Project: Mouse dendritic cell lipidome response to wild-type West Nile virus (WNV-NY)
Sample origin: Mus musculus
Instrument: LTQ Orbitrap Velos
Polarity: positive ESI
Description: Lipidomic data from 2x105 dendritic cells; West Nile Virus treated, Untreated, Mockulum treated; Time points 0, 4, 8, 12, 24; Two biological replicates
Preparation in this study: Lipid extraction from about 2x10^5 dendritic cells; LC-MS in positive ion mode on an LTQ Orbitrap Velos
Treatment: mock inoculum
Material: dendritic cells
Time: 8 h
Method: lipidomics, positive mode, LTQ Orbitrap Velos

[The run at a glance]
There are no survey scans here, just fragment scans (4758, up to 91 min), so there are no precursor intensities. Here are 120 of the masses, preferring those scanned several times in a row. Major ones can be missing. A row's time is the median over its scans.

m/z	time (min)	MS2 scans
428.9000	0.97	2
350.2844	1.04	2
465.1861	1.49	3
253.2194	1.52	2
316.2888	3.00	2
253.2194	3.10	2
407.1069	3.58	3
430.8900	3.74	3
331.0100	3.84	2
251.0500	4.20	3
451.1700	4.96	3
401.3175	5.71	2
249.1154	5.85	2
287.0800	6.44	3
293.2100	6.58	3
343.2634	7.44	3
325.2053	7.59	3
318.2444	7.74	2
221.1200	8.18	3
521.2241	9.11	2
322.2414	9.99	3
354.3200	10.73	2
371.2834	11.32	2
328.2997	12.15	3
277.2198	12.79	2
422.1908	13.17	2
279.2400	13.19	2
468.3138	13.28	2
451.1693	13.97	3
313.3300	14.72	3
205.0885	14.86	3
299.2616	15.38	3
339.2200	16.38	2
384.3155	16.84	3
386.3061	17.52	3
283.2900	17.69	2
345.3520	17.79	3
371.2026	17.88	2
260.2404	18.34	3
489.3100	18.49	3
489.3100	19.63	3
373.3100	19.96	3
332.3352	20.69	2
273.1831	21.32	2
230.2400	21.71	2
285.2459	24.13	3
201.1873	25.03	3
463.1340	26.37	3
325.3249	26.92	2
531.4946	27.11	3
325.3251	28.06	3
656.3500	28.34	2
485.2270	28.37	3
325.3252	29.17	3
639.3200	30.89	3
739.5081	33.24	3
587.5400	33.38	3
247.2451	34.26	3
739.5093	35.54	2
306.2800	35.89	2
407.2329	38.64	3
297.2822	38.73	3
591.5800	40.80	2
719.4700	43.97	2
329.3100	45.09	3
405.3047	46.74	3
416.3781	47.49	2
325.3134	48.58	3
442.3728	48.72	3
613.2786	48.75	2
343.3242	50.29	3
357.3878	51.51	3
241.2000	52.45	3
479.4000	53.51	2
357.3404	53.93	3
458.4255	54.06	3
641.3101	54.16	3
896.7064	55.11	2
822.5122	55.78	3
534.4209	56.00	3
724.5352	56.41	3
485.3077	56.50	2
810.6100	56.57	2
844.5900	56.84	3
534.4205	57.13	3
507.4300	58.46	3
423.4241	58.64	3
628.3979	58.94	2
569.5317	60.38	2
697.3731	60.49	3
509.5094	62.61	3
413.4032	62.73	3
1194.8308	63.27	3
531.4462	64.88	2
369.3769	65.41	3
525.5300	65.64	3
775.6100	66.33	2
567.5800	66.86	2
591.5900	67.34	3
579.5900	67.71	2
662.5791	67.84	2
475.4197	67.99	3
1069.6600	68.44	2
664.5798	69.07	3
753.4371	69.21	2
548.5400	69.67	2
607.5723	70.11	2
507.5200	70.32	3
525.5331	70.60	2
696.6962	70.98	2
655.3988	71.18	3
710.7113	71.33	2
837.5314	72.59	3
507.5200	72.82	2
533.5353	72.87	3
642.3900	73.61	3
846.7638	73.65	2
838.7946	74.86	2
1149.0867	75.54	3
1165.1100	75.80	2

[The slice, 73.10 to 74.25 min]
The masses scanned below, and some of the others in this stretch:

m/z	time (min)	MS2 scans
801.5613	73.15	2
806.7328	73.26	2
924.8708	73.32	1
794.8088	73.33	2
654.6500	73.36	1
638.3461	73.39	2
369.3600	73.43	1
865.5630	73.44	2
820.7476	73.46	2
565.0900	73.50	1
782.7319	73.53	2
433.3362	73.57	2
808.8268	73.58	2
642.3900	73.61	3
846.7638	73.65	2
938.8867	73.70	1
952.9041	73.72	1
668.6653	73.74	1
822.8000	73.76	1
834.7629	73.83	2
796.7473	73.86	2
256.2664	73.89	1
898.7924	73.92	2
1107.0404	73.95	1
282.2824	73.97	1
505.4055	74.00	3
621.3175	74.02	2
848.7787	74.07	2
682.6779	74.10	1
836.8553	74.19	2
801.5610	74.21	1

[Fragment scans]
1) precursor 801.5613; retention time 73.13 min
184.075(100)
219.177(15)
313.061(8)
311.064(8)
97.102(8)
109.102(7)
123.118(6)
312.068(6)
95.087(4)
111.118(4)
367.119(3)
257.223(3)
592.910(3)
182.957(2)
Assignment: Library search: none. No confident formula. Fragments with one fitting formula: 123.118 C9H15+, 109.102 C8H13+, 97.102 C7H13+.

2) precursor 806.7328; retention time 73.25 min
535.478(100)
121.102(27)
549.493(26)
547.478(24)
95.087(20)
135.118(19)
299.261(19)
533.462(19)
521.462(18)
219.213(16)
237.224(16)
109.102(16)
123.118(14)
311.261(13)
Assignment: [M+NH4]+ of TG 47:2, C50H92O6 (rule-based lipid annotation).
Peaks: m/z 549.493 C35H65O4+ | m/z 547.478 C35H63O4+ | m/z 535.478 C34H63O4+ | m/z 533.462 C34H61O4+ | m/z 521.462 C33H61O4+ | m/z 311.261 C19H35O3+ | m/z 299.261 C18H35O3+ | m/z 237.224 C16H29O+ | m/z 219.213 C16H27+ | m/z 135.118 C10H15+ | m/z 123.118 C9H15+ | m/z 121.102 C9H13+ | m/z 109.102 C8H13+ | m/z 95.087 C7H11+

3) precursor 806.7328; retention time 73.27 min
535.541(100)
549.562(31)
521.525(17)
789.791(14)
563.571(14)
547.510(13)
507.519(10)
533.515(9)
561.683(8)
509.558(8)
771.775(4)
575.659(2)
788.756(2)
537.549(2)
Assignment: Best ion formula, uncertain: C50H96NO6+. A better scan would help confirm this.
Peaks: m/z 549.562 C37H73O2+ | m/z 547.510 C36H67O3+ | m/z 507.519 C34H67O2+

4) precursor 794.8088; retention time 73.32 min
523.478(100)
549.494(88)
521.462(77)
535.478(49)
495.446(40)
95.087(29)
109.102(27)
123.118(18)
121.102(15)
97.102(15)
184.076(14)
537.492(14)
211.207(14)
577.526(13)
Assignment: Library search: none. No confident formula. Fragments with one fitting formula: 97.102 C7H13+.

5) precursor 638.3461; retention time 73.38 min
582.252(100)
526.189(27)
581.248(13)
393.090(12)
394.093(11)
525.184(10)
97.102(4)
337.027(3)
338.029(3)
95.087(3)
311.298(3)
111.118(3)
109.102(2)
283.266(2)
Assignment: Best ion formula, uncertain: C33H54NO7P2+. Another ion of the same compound would help confirm this. Some main peaks are unassigned, so the spectrum may be mixed.

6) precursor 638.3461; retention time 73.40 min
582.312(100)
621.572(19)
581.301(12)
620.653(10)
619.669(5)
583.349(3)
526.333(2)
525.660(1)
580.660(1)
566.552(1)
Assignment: Best ion formula, uncertain: C33H54NO7P2+. Another ion of the same compound would help confirm this.
Peaks: m/z 582.312 C30H50NO6P2+ (C3H4O lost)

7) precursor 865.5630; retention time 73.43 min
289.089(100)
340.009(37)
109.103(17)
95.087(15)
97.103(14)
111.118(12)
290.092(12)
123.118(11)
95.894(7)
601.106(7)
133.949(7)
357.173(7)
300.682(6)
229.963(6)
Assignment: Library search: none. No confident formula. Fragments with one fitting formula: 111.118 C8H15+, 109.103 C8H13+, 97.103 C7H13+, 95.087 C7H11+.

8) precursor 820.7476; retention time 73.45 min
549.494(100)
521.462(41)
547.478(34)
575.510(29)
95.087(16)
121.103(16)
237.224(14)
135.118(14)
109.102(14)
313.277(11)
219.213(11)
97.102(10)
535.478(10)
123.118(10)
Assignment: triacylglycerol; TG 48:2; C51H94O6; [M+NH4]+.
Peaks: m/z 575.510 C37H67O4+ | m/z 549.494 C35H65O4+ | m/z 547.478 C35H63O4+ | m/z 535.478 C34H63O4+ | m/z 521.462 C33H61O4+ | m/z 313.277 C19H37O3+ | m/z 237.224 C16H29O+ | m/z 219.213 C16H27+ | m/z 135.118 C10H15+ | m/z 123.118 C9H15+ | m/z 121.103 C9H13+ | m/z 109.102 C8H13+ | m/z 97.102 C7H13+ | m/z 95.087 C7H11+

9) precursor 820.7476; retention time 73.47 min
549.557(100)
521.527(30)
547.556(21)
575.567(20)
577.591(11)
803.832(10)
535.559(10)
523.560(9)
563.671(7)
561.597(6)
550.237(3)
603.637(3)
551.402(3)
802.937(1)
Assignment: Composition C51H98NO6+; not identified further. Likely class: Glycerolipids. A better scan would help confirm this.
Peaks: m/z 547.556 C37H71O2+

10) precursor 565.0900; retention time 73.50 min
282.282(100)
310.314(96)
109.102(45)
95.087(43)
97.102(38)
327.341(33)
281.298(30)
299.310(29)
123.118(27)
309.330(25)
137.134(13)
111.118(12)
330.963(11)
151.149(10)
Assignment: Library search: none. No confident formula. Fragments with one fitting formula: 111.118 C8H15+, 97.102 C7H13+.

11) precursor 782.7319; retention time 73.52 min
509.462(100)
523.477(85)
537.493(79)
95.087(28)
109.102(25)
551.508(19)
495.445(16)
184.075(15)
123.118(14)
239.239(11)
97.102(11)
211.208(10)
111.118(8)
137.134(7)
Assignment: [M+NH4]+ of TG 45:0, C48H92O6 (rule-based lipid annotation). Only the total of carbons and double bonds is known.
Peaks: m/z 551.508 C35H67O4+ | m/z 537.493 C34H65O4+ | m/z 523.477 C33H63O4+ | m/z 509.462 C32H61O4+ | m/z 495.445 C31H59O4+ | m/z 239.239 C16H31O+ | m/z 211.208 C14H27O+ | m/z 137.134 C10H17+ | m/z 123.118 C9H15+ | m/z 111.118 C8H15+ | m/z 109.102 C8H13+ | m/z 97.102 C7H13+ | m/z 95.087 C7H11+

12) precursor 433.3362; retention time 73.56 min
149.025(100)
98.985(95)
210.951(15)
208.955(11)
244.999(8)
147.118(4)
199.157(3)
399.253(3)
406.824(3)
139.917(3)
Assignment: Best ion formula, uncertain: C27H45O4+.

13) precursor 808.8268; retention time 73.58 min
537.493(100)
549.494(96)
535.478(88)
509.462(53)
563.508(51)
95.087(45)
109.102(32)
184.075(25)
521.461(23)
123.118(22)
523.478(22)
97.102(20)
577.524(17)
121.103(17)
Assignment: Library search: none. No confident formula. Fragments with one fitting formula: 121.103 C9H13+, 97.102 C7H13+.

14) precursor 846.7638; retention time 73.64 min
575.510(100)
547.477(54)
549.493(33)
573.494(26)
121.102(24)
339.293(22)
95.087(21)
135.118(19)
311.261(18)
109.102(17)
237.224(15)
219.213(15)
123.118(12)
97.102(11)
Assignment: Level 3: TG 50:3 | C53H96O6 | [M+NH4]+. Sum composition; the individual chains are not resolved.
Peaks: m/z 575.510 C37H67O4+ | m/z 573.494 C37H65O4+ | m/z 549.493 C35H65O4+ | m/z 547.477 C35H63O4+ | m/z 339.293 C21H39O3+ | m/z 311.261 C19H35O3+ | m/z 237.224 C16H29O+ | m/z 219.213 C16H27+ | m/z 135.118 C10H15+ | m/z 123.118 C9H15+ | m/z 121.102 C9H13+ | m/z 109.102 C8H13+ | m/z 97.102 C7H13+ | m/z 95.087 C7H11+

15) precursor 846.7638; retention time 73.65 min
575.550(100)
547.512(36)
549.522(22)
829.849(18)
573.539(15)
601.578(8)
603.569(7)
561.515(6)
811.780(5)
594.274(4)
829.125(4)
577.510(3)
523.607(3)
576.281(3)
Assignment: Best ion formula, uncertain: C53H100NO6+.
Peaks: m/z 601.578 C37H77O5+ | m/z 575.550 C38H71O3+ | m/z 561.515 C33H69O6+ | m/z 547.512 C36H67O3+

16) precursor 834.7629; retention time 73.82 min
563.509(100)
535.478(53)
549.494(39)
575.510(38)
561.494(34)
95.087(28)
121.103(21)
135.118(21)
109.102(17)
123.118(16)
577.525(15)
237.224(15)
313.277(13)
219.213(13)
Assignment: Lipid: TG 49:2 (C52H96O6, [M+NH4]+). Only the total of carbons and double bonds is known.
Peaks: m/z 577.525 C37H69O4+ | m/z 575.510 C37H67O4+ | m/z 563.509 C36H67O4+ | m/z 561.494 C36H65O4+ | m/z 549.494 C35H65O4+ | m/z 535.478 C34H63O4+ | m/z 313.277 C19H37O3+ | m/z 237.224 C16H29O+ | m/z 219.213 C16H27+ | m/z 135.118 C10H15+ | m/z 123.118 C9H15+ | m/z 121.103 C9H13+ | m/z 109.102 C8H13+ | m/z 95.087 C7H11+

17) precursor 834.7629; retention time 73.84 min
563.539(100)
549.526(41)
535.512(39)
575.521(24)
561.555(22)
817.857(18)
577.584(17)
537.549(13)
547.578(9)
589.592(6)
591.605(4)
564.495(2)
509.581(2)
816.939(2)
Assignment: Best ion formula, uncertain: C52H100NO6+.
Peaks: m/z 589.592 C40H77O2+ | m/z 549.526 C36H69O3+ | m/z 535.512 C35H67O3+

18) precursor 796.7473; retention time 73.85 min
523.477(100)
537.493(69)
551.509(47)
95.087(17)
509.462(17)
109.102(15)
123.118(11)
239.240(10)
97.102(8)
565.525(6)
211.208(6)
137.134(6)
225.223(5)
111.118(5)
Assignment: Lipid: TG 46:0 (C49H94O6, [M+NH4]+). Only the total of carbons and double bonds is known.
Peaks: m/z 565.525 C36H69O4+ | m/z 551.509 C35H67O4+ | m/z 537.493 C34H65O4+ | m/z 523.477 C33H63O4+ | m/z 509.462 C32H61O4+ | m/z 239.240 C16H31O+ | m/z 225.223 C15H29O+ | m/z 211.208 C14H27O+ | m/z 137.134 C10H17+ | m/z 123.118 C9H15+ | m/z 111.118 C8H15+ | m/z 109.102 C8H13+ | m/z 97.102 C7H13+ | m/z 95.087 C7H11+

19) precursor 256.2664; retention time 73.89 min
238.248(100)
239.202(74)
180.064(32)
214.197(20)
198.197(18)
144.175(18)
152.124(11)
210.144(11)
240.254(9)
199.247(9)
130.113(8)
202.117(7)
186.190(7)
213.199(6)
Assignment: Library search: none. No confident formula.

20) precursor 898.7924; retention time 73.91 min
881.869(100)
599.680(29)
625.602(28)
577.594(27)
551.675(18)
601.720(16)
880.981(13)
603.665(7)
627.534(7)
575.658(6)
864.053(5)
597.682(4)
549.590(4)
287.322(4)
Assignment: Best ion formula, uncertain: C57H104NO6+.

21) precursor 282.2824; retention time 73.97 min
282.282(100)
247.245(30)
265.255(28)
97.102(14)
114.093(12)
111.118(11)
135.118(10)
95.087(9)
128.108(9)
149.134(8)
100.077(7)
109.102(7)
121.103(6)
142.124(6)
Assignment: A weak lead: FA 18:1 amide, C18H35NO, [M+H]+.
Peaks: m/z 282.282 C18H36NO+ (precursor) | m/z 265.255 C18H33O+ (NH3 lost) | m/z 247.245 C18H31+ (H2O + NH3 lost) | m/z 149.134 C11H17+ | m/z 142.124 C8H16NO+ | m/z 135.118 C10H15+ | m/z 128.108 C7H14NO+ | m/z 121.103 C9H13+ | m/z 114.093 C6H12NO+ | m/z 111.118 C8H15+ | m/z 109.102 C8H13+ | m/z 100.077 C5H10NO+ | m/z 97.102 C7H13+ | m/z 95.087 C7H11+

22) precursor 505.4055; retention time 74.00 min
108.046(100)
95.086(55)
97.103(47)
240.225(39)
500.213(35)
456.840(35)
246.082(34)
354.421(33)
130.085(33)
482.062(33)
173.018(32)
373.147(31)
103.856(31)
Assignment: Best ion formula, uncertain: C30H53N2O4+. A better scan would help confirm this.

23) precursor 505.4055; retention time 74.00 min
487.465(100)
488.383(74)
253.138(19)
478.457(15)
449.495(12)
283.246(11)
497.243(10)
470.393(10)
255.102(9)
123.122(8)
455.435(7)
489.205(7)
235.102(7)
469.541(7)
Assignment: Best ion formula, uncertain: C30H53N2O4+. A better scan would help confirm this.

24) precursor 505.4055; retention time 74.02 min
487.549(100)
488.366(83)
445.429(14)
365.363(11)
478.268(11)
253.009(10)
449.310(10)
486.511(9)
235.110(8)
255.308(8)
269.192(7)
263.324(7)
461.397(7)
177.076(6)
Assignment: Best ion formula, uncertain: C30H53N2O4+. A better scan would help confirm this.

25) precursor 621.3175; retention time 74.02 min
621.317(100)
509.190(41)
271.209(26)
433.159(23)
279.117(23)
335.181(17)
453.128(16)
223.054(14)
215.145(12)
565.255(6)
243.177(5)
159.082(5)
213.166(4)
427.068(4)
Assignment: Likely formula C33H50O7P2 ([M+H]+, ion C33H51O7P2+). Likely class: Benzene and substituted derivatives.
Peaks: m/z 621.317 C33H51O7P2+ (precursor) | m/z 565.255 C29H43O7P2+ (C4H8 lost) | m/z 509.190 C25H35O7P2+ | m/z 453.128 C21H27O7P2+ | m/z 433.159 C19H31O7P2+ | m/z 271.209 C19H27O+ | m/z 243.177 C17H23O+ | m/z 223.054 C11H12O3P+ | m/z 215.145 C15H19O+ | m/z 213.166 C16H21+ | m/z 159.082 C11H11O+

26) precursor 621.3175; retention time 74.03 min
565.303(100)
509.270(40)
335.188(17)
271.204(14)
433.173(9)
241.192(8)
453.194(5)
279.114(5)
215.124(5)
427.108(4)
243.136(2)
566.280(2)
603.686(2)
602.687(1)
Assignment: Composition C33H51O7P2+; not identified further. A better scan would help confirm this.

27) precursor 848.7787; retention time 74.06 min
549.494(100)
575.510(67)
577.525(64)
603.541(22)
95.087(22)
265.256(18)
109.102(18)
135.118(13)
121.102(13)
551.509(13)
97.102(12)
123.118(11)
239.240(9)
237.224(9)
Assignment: [M+NH4]+ of TG 50:2, C53H98O6 (rule-based lipid annotation). Sum composition; the individual chains are not resolved.
Peaks: m/z 603.541 C39H71O4+ | m/z 577.525 C37H69O4+ | m/z 575.510 C37H67O4+ | m/z 551.509 C35H67O4+ | m/z 549.494 C35H65O4+ | m/z 265.256 C18H33O+ | m/z 239.240 C16H31O+ | m/z 237.224 C16H29O+ | m/z 135.118 C10H15+ | m/z 123.118 C9H15+ | m/z 121.102 C9H13+ | m/z 109.102 C8H13+ | m/z 97.102 C7H13+ | m/z 95.087 C7H11+

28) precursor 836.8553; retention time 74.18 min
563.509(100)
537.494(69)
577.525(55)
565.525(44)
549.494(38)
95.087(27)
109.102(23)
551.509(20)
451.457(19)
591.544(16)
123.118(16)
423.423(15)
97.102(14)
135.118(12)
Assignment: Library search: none. No confident formula. Fragments with one fitting formula: 97.102 C7H13+, 95.087 C7H11+.

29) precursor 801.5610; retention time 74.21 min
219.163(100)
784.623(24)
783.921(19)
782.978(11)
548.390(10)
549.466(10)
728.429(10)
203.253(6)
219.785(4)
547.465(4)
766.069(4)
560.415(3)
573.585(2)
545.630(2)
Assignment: Likely Irganox 3114, CC(C)(C)c1cc(Cn2c(=O)n(Cc3cc(C(C)(C)C)c(O)c(C(C)(C)C)c3)c(=O)n(Cc3cc(C(C)(C)C)c(O)c(C(C)(C)C)c3)c2=O)cc(C(C)(C)C)c1O (C48H69N3O6, [M+NH4]+). A better scan would help confirm this.
Candidates for C48H69N3O6 [M+NH4]+, with the chance of each: Irganox 3114, CC(C)(C)c1cc(Cn2c(=O)n(Cc3cc(C(C)(C)C)c(O)c(C(C)(C)C)c3)c(=O)n(Cc3cc(C(C)(C)C)c(O)c(C(C)(C)C)c3)c2=O)cc(C(C)(C)C)c1O (0.71) | something else (0.29)

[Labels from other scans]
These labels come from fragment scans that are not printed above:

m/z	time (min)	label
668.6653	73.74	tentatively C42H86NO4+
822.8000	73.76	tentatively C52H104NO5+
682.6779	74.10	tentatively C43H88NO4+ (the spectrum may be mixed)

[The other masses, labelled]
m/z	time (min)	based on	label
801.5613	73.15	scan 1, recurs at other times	unknown (perhaps background, or a peak's tail)
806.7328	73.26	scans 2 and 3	TG 47:2, C50H92O6 [M+NH4]+
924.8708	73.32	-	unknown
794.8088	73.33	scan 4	unknown
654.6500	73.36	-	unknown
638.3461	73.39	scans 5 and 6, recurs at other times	tentatively C33H54NO7P2+ (the spectrum may be mixed) (perhaps background, or a peak's tail)
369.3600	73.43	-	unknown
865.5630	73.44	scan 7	unknown
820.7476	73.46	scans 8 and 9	TG 48:2, C51H94O6 [M+NH4]+
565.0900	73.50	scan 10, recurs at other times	unknown (perhaps background, or a peak's tail)
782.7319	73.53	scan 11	TG 45:0, C48H92O6 [M+NH4]+
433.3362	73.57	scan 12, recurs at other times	tentatively C27H45O4+ (perhaps background, or a peak's tail)
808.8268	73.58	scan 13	unknown
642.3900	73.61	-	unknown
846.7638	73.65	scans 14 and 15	TG 50:3, C53H96O6 [M+NH4]+
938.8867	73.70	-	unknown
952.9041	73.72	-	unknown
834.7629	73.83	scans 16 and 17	TG 49:2, C52H96O6 [M+NH4]+
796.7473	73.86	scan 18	TG 46:0, C49H94O6 [M+NH4]+
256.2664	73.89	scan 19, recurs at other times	unknown (perhaps background, or a peak's tail)
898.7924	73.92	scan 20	tentatively C57H104NO6+
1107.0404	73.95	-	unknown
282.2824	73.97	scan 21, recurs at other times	tentatively FA 18:1 amide, C18H35NO [M+H]+, usually a lab contaminant (perhaps background, or a peak's tail)
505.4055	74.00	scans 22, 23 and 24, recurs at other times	tentatively C30H53N2O4+ (perhaps background, or a peak's tail)
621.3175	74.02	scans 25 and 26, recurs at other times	probably C33H50O7P2 [M+H]+ (perhaps background, or a peak's tail)
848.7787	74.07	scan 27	TG 50:2, C53H98O6 [M+NH4]+
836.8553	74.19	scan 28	unknown
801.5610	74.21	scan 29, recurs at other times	likely Irganox 3114, C48H69N3O6 [M+NH4]+, usually a lab contaminant (perhaps background, or a peak's tail)